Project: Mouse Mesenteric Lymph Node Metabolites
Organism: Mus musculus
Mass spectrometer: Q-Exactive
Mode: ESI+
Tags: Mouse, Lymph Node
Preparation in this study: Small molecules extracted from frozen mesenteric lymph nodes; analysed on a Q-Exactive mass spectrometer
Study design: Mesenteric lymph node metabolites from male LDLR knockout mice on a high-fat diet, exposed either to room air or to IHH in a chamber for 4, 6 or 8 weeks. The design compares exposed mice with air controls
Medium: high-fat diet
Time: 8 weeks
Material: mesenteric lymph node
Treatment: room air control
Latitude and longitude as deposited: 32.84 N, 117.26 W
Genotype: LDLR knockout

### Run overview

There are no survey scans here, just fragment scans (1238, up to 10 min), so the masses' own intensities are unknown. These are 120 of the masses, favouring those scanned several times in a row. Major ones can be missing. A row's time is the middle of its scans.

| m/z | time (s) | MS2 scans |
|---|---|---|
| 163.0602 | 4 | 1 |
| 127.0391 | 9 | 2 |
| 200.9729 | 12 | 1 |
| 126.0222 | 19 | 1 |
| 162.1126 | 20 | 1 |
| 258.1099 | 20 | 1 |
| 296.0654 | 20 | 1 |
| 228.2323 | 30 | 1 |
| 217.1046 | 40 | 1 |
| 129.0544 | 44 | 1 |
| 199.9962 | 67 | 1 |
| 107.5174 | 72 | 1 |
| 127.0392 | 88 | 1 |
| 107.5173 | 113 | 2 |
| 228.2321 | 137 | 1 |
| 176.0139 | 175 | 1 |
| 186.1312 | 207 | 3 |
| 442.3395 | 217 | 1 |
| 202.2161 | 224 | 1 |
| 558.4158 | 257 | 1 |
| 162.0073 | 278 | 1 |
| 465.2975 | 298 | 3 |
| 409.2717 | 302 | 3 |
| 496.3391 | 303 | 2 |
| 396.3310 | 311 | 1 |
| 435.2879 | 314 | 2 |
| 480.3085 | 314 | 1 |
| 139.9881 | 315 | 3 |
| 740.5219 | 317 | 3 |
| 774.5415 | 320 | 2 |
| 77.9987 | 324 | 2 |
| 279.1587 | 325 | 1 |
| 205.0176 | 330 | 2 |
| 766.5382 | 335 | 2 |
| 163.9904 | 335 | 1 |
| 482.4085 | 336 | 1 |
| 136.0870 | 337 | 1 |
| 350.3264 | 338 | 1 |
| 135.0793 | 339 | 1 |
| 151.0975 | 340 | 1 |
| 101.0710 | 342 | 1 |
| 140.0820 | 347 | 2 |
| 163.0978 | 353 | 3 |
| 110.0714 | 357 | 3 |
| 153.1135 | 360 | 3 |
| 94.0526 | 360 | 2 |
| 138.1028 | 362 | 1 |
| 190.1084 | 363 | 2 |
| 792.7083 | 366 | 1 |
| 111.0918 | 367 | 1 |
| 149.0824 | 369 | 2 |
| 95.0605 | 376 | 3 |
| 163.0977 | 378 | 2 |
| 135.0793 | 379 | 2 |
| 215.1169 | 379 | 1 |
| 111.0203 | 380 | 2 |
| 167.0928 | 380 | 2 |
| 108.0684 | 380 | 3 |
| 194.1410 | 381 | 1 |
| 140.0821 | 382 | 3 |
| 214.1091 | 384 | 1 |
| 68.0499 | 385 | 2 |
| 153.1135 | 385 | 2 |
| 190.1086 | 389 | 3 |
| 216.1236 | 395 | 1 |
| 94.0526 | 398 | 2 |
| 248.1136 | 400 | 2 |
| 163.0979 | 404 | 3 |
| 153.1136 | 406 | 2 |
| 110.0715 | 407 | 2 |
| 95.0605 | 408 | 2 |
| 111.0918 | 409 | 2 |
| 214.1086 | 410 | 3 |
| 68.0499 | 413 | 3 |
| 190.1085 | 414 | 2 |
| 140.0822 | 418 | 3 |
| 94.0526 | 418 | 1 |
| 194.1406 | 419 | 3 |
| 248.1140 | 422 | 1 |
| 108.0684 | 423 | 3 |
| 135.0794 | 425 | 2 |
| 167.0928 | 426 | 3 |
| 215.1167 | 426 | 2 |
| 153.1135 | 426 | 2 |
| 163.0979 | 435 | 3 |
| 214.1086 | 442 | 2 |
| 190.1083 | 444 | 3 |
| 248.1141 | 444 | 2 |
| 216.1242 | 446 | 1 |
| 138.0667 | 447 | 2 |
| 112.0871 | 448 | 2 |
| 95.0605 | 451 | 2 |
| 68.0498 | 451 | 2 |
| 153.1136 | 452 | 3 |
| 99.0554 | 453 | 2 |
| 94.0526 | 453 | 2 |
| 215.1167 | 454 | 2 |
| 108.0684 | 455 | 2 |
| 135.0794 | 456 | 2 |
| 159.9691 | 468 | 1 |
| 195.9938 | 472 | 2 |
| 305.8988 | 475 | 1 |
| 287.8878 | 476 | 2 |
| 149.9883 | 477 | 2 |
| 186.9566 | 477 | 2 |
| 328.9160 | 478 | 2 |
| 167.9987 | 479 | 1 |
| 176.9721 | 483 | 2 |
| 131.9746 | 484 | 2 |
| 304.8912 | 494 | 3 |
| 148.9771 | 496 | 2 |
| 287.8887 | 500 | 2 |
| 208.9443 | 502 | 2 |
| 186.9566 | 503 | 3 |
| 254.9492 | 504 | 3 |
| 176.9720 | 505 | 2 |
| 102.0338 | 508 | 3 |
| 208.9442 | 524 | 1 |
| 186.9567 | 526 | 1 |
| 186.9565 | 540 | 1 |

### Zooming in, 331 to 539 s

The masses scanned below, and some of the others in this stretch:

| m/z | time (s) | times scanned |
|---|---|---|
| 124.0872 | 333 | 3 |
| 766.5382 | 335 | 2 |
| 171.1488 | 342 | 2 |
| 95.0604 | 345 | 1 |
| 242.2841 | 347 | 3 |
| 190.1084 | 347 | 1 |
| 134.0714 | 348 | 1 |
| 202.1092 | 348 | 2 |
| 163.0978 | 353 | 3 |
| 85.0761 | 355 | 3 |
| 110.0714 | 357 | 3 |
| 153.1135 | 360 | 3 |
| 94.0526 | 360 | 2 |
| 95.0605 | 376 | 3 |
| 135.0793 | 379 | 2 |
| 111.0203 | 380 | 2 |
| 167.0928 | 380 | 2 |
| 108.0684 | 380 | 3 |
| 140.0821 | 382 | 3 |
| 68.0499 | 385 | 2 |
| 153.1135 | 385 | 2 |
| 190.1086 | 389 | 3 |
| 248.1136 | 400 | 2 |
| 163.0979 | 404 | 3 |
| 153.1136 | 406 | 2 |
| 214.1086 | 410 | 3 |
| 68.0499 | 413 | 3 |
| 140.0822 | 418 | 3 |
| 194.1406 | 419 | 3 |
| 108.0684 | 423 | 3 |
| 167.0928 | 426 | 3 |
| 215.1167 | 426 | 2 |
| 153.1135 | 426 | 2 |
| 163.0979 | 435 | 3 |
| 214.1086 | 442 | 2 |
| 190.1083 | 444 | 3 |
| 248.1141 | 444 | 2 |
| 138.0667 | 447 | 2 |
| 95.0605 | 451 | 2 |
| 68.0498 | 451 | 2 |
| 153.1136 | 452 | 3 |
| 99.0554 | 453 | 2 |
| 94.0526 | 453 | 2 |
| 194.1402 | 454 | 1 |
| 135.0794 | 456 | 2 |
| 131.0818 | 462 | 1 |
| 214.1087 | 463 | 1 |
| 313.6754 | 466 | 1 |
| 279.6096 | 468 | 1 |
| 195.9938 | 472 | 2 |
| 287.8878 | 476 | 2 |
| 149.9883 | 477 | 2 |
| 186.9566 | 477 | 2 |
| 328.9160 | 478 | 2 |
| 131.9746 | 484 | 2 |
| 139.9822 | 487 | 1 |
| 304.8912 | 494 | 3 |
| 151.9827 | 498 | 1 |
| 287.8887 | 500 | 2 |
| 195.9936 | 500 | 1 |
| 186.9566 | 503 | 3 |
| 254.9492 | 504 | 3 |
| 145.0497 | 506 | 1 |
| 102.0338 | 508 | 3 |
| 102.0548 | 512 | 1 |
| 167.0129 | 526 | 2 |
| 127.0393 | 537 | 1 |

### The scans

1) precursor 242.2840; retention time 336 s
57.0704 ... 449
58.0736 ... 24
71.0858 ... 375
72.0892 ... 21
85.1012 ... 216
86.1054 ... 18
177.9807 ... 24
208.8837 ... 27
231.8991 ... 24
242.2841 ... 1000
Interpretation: The ion is C16H36N+. Class: Organonitrogen compounds.
Peak assignments: 242.2841 = C16H36N+ (precursor) | 85.1012 = C6H13+ | 71.0858 = C5H11+ | 57.0704 = C4H9+

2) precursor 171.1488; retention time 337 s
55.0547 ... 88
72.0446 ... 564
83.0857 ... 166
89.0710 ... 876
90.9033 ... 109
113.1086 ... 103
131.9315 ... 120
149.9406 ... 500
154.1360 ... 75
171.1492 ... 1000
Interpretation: Likely formula C9H18N2O ([M+H]+, ion C9H19N2O+).
Peak assignments: 171.1492 = C9H19N2O+ (precursor) | 113.1086 = C6H13N2+ loss of C3H6O | 89.0710 = C3H9N2O+ loss of C6H10 | 83.0857 = C6H11+ loss of C3H8N2O | 72.0446 = C3H6NO+ loss of C6H13N | 55.0547 = C4H7+

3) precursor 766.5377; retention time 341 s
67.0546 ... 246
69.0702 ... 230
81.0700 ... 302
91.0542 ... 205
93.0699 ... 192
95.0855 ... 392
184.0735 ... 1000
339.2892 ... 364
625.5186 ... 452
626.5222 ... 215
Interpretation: The ion is C43H77NO8P+. Class: Glycerophospholipids.
Peak assignments: 339.2892 = C21H39O3+ | 184.0735 = C5H15NO4P+ | 95.0855 = C7H11+ | 93.0699 = C7H9+ | 91.0542 = C7H7+ | 81.0700 = C6H9+ | 69.0702 = C5H9+ | 67.0546 = C5H7+

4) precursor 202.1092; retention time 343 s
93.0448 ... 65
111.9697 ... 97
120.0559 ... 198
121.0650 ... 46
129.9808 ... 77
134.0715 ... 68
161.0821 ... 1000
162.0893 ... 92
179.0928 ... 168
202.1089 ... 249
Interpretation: The ion is C10H12N5+.
Peak assignments: 202.1089 = C10H12N5+ (precursor) | 161.0821 = C8H9N4+ loss of C2H3N | 134.0715 = C7H8N3+ loss of C3H4N2 | 120.0559 = C6H6N3+ loss of C4H6N2 | 93.0448 = C5H5N2+

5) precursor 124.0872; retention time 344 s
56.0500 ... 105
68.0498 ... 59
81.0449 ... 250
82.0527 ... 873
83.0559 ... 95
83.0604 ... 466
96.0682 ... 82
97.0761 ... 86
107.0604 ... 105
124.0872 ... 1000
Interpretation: The ion is C6H10N3+.
Peak assignments: 124.0872 = C6H10N3+ (precursor) | 107.0604 = C6H7N2+ loss of NH3 | 97.0761 = C5H9N2+ loss of HCN | 83.0604 = C4H7N2+ loss of C2H3N | 81.0449 = C4H5N2+ loss of C2H5N | 68.0498 = C4H6N+ loss of C2H4N2 | 56.0500 = C3H6N+ loss of C3H4N2

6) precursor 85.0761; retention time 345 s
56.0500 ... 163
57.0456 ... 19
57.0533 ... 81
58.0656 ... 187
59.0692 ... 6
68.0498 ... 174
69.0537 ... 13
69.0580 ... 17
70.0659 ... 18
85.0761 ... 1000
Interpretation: The ion is C4H9N2+.
Peak assignments: 85.0761 = C4H9N2+ (precursor) | 68.0498 = C4H6N+ loss of NH3 | 58.0656 = C3H8N+ loss of HCN | 57.0456 = C2H5N2+ loss of C2H4 | 56.0500 = C3H6N+ loss of CH3N

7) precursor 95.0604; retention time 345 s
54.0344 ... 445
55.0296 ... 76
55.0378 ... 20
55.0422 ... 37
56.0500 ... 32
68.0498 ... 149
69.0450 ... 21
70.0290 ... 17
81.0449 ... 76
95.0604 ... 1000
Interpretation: The ion is C5H7N2+.
Peak assignments: 95.0604 = C5H7N2+ (precursor) | 81.0449 = C4H5N2+ loss of CH2 | 69.0450 = C3H5N2+ loss of C2H2 | 68.0498 = C4H6N+ loss of HCN | 56.0500 = C3H6N+ loss of C2HN | 55.0296 = C2H3N2+ loss of C3H4 | 54.0344 = C3H4N+ loss of C2H3N

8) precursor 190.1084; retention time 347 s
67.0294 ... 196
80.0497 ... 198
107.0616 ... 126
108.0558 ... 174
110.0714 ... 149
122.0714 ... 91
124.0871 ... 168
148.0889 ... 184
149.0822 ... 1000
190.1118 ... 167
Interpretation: The ion is C9H12N5+.
Peak assignments: 149.0822 = C7H9N4+ loss of C2H3N | 124.0871 = C6H10N3+ loss of C3H2N2 | 122.0714 = C6H8N3+ loss of C3H4N2 | 110.0714 = C5H8N3+ loss of C4H4N2 | 108.0558 = C5H6N3+ loss of C4H6N2 | 107.0616 = C6H7N2+ loss of C3H5N3 | 80.0497 = C5H6N+ | 67.0294 = C3H3N2+

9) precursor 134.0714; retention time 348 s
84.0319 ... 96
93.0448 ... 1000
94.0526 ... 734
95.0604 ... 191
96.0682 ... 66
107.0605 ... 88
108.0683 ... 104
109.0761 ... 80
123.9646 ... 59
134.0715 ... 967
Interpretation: The ion is C7H8N3+.
Peak assignments: 134.0715 = C7H8N3+ (precursor) | 108.0683 = C6H8N2+• | 107.0605 = C6H7N2+ loss of HCN | 95.0604 = C5H7N2+ loss of C2HN | 94.0526 = C5H6N2+• | 93.0448 = C5H5N2+ loss of C2H3N

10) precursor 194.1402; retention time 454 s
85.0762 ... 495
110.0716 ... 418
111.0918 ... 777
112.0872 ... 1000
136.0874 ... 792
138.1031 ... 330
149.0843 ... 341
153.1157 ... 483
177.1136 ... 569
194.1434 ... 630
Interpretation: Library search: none. Candidate ion formulas, none certain: C9H16N5+, score 0.17. Mass differences fit NH3 to 177.1136. Small ions: 111.0918 C6H11N2+, 85.0762 C4H9N2+.

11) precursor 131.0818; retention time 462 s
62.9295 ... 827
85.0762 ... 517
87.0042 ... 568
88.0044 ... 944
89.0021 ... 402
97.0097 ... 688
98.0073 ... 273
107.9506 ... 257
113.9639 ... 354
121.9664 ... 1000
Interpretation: The ion is C5H11N2O2+. A better scan would help confirm this. Some main peaks are unassigned, so the spectrum may be mixed.

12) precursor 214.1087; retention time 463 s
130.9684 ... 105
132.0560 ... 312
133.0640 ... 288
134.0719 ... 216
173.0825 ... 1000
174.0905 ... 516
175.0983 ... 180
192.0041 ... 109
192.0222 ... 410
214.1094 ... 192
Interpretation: Ion formula probably C11H12N5+.
Peak assignments: 214.1094 = C11H12N5+ (precursor) | 175.0983 = C9H11N4+ loss of C2HN | 174.0905 = C9H10N4+• | 173.0825 = C9H9N4+ loss of C2H3N | 134.0719 = C7H8N3+ loss of C4H4N2 | 133.0640 = C7H7N3+• | 132.0560 = C7H6N3+ loss of C4H6N2

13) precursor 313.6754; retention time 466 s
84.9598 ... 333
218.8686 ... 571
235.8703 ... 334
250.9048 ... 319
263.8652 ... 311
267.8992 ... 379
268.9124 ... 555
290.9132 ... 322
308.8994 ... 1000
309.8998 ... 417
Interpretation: Reads as inorganic or metal-containing ion.

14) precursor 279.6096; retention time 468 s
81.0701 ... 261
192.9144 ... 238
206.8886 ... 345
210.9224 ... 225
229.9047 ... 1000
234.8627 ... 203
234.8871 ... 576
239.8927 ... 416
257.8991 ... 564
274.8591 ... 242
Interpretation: Reads as inorganic or metal-containing ion.

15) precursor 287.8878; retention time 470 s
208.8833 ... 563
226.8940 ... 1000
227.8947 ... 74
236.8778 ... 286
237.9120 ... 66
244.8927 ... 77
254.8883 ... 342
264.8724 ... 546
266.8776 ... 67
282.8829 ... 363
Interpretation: Reads as inorganic or metal-containing ion.

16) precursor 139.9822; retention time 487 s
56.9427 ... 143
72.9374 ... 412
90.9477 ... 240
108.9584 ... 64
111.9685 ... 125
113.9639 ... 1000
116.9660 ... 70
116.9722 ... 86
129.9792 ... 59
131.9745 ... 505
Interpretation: Reads as inorganic or metal-containing ion.

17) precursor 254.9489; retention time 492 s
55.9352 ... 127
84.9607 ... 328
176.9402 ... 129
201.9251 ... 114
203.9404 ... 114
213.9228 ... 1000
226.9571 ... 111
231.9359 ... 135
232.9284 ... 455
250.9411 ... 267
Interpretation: Reads as inorganic or metal-containing ion.

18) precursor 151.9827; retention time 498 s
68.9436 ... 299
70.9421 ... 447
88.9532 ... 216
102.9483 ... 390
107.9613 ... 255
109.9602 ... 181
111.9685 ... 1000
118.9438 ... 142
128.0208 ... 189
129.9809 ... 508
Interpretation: Reads as inorganic or metal-containing ion.

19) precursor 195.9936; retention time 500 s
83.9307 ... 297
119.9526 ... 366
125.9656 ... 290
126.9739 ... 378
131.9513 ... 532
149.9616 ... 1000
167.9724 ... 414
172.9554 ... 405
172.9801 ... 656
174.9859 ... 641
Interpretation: Reads as inorganic or metal-containing ion.

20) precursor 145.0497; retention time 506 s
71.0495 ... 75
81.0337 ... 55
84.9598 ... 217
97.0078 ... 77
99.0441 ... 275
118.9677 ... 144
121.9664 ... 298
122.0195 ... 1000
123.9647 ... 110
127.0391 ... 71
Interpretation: The ion is C6H9O4+. Some main peaks are unassigned, so the spectrum may be mixed.

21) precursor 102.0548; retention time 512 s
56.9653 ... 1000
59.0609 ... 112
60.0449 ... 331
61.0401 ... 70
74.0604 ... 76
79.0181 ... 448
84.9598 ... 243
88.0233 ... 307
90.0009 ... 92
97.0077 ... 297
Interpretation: Ion formula probably C4H8NO2+. Some main peaks are unassigned, so the spectrum may be mixed.

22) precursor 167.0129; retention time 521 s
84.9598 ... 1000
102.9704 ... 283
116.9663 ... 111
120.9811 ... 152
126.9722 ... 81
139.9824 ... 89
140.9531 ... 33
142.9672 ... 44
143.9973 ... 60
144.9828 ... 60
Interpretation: Reads as inorganic or metal-containing ion.

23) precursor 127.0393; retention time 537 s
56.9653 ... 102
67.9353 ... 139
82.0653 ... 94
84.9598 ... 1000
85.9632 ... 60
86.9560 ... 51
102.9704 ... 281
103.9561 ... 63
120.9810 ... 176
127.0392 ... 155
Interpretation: Ion formula probably C6H7O3+. Another ion of the same compound would help confirm this. Some main peaks are unassigned, so the spectrum may be mixed.

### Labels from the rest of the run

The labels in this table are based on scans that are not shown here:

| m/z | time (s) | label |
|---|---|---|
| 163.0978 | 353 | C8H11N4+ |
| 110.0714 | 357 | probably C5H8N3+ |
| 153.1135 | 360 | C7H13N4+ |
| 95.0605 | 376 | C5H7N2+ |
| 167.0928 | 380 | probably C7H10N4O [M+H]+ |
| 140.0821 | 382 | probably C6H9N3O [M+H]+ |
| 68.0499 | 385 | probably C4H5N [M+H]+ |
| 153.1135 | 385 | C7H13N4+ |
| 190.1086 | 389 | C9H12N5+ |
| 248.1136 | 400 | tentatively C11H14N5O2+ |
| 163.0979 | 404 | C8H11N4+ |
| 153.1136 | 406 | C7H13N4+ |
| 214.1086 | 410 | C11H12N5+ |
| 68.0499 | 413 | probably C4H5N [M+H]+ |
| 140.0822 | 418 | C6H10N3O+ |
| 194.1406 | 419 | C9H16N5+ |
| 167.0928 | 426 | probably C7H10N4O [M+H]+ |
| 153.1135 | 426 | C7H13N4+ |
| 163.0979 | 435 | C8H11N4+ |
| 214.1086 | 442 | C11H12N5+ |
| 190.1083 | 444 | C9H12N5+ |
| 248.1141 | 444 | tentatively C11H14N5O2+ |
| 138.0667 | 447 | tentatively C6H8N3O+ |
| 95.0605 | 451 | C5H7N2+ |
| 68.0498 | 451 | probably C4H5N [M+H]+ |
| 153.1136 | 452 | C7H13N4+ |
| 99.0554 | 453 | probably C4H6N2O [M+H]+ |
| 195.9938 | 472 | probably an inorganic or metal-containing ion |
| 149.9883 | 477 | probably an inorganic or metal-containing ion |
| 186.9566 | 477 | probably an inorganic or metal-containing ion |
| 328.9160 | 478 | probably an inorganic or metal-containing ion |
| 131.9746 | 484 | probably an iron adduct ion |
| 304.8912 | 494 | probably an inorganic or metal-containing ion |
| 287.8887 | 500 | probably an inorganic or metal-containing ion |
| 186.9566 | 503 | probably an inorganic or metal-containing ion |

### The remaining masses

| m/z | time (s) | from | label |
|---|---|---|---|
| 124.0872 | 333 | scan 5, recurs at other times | C6H10N3+ (perhaps background, or a peak's tail) |
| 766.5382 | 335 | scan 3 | C43H77NO8P+ |
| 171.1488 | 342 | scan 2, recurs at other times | probably C9H18N2O [M+H]+ (perhaps background, or a peak's tail) |
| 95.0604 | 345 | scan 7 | C5H7N2+ |
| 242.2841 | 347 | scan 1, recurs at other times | C16H36N+ (perhaps background, or a peak's tail) |
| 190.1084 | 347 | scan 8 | C9H12N5+ |
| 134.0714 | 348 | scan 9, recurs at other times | C7H8N3+ (perhaps background, or a peak's tail) |
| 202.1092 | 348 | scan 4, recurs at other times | C10H12N5+ (perhaps background, or a peak's tail) |
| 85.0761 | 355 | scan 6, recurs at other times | C4H9N2+ (perhaps background, or a peak's tail) |
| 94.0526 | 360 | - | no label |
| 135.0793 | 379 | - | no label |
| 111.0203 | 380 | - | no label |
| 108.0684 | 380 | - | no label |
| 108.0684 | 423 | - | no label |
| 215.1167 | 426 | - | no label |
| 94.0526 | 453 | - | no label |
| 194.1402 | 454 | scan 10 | no label |
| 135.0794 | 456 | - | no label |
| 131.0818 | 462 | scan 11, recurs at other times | probably C5H11N2O2+ (the spectrum may be mixed) (perhaps background, or a peak's tail) |
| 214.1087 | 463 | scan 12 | tentatively C11H12N5+ |
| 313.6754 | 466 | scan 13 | probably an inorganic or metal-containing ion |
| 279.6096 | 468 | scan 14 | probably an inorganic or metal-containing ion |
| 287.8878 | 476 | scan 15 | probably an inorganic or metal-containing ion |
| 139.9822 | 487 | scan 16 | probably an inorganic or metal-containing ion |
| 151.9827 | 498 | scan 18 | probably an inorganic or metal-containing ion |
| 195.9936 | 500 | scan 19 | probably an inorganic or metal-containing ion |
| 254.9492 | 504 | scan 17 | probably an inorganic or metal-containing ion |
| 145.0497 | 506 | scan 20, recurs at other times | probably C6H9O4+ (the spectrum may be mixed) (perhaps background, or a peak's tail) |
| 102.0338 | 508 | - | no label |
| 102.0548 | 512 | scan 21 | tentatively C4H8NO2+ (the spectrum may be mixed) |
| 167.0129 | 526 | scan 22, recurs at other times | probably an inorganic or metal-containing ion (perhaps background, or a peak's tail) |
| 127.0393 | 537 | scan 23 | tentatively C6H7O3+ (the spectrum may be mixed) |